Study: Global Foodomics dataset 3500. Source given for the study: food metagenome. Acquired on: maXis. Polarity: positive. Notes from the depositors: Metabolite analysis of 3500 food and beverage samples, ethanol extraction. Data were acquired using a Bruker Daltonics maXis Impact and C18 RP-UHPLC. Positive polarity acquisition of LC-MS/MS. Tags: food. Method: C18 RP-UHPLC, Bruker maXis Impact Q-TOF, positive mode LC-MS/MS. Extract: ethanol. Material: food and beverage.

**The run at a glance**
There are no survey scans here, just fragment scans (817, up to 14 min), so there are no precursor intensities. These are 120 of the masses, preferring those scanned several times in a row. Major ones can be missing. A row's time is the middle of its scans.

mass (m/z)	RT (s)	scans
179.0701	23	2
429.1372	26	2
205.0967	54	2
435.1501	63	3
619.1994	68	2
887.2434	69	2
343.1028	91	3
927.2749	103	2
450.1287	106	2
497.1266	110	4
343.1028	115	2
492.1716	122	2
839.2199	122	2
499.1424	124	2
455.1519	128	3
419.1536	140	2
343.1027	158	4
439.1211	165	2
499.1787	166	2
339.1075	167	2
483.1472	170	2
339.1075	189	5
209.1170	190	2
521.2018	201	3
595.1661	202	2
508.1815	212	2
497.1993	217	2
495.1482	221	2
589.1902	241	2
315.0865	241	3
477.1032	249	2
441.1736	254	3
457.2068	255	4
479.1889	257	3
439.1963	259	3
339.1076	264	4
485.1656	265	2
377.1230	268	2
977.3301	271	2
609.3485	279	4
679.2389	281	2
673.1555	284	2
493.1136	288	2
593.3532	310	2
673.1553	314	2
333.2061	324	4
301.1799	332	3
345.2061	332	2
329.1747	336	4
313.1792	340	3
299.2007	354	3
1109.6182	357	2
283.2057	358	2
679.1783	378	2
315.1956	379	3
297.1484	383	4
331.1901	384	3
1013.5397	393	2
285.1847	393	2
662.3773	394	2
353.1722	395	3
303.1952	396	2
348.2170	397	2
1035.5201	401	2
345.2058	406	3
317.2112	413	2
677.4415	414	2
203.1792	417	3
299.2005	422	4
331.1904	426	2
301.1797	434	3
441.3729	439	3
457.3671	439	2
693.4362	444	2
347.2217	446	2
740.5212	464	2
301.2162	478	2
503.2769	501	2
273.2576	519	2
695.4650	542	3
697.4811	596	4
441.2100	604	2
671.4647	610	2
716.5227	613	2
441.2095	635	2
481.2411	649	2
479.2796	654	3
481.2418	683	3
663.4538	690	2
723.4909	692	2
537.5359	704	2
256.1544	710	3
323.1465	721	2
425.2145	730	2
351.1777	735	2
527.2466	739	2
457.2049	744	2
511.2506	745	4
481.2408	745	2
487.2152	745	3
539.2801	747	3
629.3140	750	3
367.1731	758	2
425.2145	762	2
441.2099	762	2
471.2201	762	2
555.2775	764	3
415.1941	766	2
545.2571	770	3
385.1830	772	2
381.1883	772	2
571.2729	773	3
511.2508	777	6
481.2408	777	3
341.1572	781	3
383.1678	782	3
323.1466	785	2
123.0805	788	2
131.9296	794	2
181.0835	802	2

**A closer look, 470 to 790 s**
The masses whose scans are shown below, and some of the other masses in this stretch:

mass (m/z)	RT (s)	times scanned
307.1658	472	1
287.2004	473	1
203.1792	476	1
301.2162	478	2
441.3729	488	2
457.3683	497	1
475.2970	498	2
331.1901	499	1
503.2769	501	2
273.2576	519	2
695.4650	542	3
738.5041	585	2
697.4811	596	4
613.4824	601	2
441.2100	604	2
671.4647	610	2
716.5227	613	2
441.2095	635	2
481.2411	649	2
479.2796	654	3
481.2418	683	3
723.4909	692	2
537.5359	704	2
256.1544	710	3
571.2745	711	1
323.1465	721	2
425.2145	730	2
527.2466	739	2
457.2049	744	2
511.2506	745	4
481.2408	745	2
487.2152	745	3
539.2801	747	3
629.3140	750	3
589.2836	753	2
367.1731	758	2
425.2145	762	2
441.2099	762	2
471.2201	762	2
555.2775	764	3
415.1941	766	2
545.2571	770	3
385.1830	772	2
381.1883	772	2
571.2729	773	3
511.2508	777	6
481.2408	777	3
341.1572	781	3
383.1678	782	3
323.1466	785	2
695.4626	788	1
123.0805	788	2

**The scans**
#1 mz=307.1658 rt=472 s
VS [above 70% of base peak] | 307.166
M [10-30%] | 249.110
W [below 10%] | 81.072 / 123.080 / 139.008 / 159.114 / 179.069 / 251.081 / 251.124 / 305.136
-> Composition C19H24NaO2+; not identified further. This ion alone may not settle the call.

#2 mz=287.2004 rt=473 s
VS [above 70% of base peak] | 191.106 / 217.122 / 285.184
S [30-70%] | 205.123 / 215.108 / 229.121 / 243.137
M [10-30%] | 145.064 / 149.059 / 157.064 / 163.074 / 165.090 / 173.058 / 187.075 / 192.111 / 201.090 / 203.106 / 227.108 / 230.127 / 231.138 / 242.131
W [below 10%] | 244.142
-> Composition C19H27O2+; not identified further.

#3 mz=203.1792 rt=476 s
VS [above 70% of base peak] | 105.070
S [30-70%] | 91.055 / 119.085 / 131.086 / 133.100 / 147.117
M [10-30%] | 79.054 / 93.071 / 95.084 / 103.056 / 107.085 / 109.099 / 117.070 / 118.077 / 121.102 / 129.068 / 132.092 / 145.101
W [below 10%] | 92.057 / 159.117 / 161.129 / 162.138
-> Composition C15H23+; not identified further.

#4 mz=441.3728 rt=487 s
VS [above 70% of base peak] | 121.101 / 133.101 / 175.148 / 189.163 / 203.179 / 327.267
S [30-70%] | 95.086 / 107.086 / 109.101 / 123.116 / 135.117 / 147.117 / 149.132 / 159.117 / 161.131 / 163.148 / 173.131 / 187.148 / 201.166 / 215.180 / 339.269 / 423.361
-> Fragments: 327.267 C23H35O+, 203.179 C15H23+, 189.163 C14H21+, 175.148 C13H19+, 133.101 C10H13+, 121.101 C9H13+. Composition C30H49O2+; not identified further. Likely class: Prenol lipids.

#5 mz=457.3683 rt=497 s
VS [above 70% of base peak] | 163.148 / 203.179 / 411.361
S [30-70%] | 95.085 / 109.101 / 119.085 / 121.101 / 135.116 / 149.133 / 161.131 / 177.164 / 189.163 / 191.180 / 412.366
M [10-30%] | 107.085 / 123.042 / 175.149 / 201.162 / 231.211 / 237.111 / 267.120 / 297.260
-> Likely formula C30H48O3 ([M+H]+, ion C30H49O3+). Likely class: Prenol lipids.

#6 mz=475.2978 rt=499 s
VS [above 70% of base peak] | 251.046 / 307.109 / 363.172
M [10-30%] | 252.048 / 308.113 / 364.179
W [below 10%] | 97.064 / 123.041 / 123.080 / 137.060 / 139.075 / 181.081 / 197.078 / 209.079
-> Fragments: 363.172 C20H28O4P+, 307.109 C16H20O4P+, 251.046 C12H12O4P+, 123.080 C8H11O+. Likely formula C28H43O4P ([M+H]+, ion C28H44O4P+). Likely class: Organic phosphoric acids and derivatives.

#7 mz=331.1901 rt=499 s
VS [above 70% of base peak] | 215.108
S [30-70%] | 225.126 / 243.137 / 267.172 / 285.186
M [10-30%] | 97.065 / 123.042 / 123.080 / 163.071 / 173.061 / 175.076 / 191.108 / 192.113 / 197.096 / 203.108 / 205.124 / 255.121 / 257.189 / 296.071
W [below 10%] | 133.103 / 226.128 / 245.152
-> Losses from the precursor: C2H2O3 to 257.189. Low-mass fragments fit 97.065 C6H9O+.

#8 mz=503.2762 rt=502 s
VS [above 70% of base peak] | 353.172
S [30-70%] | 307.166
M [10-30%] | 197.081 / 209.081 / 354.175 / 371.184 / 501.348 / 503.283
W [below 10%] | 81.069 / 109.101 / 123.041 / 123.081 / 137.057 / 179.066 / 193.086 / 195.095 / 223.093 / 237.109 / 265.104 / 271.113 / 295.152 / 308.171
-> Low-mass fragments fit 123.081 C8H11O+, 109.101 C8H13+.

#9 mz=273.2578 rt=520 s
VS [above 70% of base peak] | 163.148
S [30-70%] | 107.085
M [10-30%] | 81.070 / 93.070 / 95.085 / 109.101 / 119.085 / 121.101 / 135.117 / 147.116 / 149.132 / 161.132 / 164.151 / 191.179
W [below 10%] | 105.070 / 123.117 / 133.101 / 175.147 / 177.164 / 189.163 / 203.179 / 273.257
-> Composition C20H33+; not identified further.

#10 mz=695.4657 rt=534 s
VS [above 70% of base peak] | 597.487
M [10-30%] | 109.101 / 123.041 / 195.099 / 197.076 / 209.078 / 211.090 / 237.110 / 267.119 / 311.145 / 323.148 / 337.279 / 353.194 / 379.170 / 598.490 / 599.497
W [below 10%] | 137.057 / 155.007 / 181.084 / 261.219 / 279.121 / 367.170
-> Losses from the precursor: H3PO4 to 597.487. Low-mass fragments fit 109.101 C8H13+.

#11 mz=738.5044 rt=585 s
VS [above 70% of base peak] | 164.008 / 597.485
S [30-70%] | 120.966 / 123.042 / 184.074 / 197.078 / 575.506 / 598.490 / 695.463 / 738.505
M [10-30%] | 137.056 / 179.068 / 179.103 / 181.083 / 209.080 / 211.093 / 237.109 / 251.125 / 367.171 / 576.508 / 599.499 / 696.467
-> Losses from the precursor: C2H8NO4P to 597.485. Tentative composition C39H74NNaO8P+. Likely class: Glycerophospholipids.

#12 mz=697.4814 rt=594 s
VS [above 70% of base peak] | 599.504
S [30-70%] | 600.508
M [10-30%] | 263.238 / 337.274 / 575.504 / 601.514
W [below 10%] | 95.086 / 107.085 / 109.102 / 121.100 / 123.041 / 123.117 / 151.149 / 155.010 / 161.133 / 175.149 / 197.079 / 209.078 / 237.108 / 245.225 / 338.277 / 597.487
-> Losses from the precursor: H3PO4 to 599.504. Tentatively the lipid PA 36:4 (C39H69O8P, [M+H]+).

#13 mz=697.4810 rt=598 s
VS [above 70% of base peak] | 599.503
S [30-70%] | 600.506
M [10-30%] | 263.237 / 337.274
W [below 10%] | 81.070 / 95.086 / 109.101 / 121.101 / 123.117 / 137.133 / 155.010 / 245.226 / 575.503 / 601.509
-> Losses from the precursor: H3PO4 to 599.503. Tentatively the lipid PA 36:4 (C39H69O8P, [M+H]+).

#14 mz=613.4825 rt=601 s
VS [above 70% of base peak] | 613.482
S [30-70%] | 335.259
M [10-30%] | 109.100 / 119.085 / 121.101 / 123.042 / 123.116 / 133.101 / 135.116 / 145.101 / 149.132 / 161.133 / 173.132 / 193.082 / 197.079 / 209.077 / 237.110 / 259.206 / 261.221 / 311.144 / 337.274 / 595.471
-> Losses from the precursor: H2O to 595.471. Assigned product ions: 595.471 C39H63O4+, 337.274 C21H37O3+, 261.221 C18H29O+, 259.206 C18H27O+. Tentative composition C39H65O5+.

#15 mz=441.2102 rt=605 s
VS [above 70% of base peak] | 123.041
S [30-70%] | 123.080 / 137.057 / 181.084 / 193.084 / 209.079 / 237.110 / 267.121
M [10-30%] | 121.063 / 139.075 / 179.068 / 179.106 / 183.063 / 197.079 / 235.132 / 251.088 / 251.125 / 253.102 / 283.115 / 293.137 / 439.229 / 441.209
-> Likely formula C20H34O9 ([M+Na]+, ion C20H34NaO9+). A better scan would help confirm this.

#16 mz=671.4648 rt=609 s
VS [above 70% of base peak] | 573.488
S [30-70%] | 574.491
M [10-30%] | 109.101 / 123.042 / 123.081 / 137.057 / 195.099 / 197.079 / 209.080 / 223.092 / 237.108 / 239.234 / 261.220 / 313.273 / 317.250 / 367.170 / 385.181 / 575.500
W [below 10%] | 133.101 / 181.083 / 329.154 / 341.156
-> Losses from the precursor: H3PO4 to 573.488. Composition C37H68O8P+; not identified further. A better scan would help confirm this.

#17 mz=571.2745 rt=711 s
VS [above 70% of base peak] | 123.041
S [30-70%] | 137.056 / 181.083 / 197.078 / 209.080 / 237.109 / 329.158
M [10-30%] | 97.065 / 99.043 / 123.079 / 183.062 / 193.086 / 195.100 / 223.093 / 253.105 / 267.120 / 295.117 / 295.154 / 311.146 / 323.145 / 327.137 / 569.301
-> Low-mass fragments fit 97.065 C6H9O+.

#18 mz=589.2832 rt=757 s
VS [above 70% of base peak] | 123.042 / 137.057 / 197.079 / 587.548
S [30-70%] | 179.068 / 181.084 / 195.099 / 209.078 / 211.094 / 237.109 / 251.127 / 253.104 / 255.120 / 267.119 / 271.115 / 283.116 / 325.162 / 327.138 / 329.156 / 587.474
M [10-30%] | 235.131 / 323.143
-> Formula candidates: C26H46NaO13+, score 0.10.

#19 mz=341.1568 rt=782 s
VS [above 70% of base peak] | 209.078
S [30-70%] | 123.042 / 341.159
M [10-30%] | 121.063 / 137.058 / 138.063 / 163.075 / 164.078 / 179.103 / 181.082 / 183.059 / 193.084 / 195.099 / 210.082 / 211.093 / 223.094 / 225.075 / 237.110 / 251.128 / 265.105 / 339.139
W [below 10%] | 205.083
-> Composition C15H26NaO7+; not identified further. This ion alone may not settle the call.

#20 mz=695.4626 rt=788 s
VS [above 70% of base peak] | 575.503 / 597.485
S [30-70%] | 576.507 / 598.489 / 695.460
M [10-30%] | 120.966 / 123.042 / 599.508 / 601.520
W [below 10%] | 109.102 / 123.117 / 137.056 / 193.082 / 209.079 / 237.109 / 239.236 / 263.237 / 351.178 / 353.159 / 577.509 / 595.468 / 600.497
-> Fragment formulas: 597.485 C37H66NaO4+, 575.503 C35H68NaO4+, 263.237 C18H31O+, 123.042 C5H8NaO2+. Likely formula C37H69O8P ([M+Na]+, ion C37H69NaO8P+). Likely class: Glycerophospholipids.

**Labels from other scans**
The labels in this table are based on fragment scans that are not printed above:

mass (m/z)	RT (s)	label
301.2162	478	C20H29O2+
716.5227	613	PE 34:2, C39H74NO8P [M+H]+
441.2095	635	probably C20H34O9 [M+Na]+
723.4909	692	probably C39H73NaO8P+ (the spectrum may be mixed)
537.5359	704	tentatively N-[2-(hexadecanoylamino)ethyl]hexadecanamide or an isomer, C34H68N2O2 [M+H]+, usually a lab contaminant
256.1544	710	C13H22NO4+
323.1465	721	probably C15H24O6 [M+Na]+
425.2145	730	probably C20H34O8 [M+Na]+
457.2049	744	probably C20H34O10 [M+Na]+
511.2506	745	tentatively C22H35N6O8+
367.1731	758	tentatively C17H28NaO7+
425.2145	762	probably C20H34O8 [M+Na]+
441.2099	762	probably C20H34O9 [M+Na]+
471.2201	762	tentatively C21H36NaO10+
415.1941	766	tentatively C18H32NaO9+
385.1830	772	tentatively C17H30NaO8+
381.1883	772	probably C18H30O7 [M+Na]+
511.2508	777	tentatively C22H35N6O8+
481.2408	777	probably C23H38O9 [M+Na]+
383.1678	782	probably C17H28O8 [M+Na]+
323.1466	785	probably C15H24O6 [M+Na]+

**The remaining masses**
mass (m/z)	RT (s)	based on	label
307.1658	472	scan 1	probably C19H24NaO2+
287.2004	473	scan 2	C19H27O2+
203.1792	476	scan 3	C15H23+
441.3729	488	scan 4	C30H49O2+
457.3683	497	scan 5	probably C30H48O3 [M+H]+
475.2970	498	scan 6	probably C28H43O4P [M+H]+
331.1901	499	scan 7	unlabelled
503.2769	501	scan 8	unlabelled
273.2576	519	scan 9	C20H33+
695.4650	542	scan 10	unlabelled
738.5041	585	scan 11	tentatively C39H74NNaO8P+
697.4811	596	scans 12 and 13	tentatively PA 36:4, C39H69O8P [M+H]+
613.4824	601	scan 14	tentatively C39H65O5+
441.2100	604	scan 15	probably C20H34O9 [M+Na]+
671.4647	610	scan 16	probably C37H68O8P+
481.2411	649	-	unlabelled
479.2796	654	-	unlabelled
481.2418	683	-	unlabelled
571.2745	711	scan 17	unlabelled
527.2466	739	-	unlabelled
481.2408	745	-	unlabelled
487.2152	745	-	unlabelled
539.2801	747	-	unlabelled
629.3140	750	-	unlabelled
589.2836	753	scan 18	unlabelled
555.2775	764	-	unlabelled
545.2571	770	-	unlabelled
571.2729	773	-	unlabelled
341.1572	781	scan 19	probably C15H26NaO7+
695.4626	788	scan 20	probably C37H69O8P [M+Na]+
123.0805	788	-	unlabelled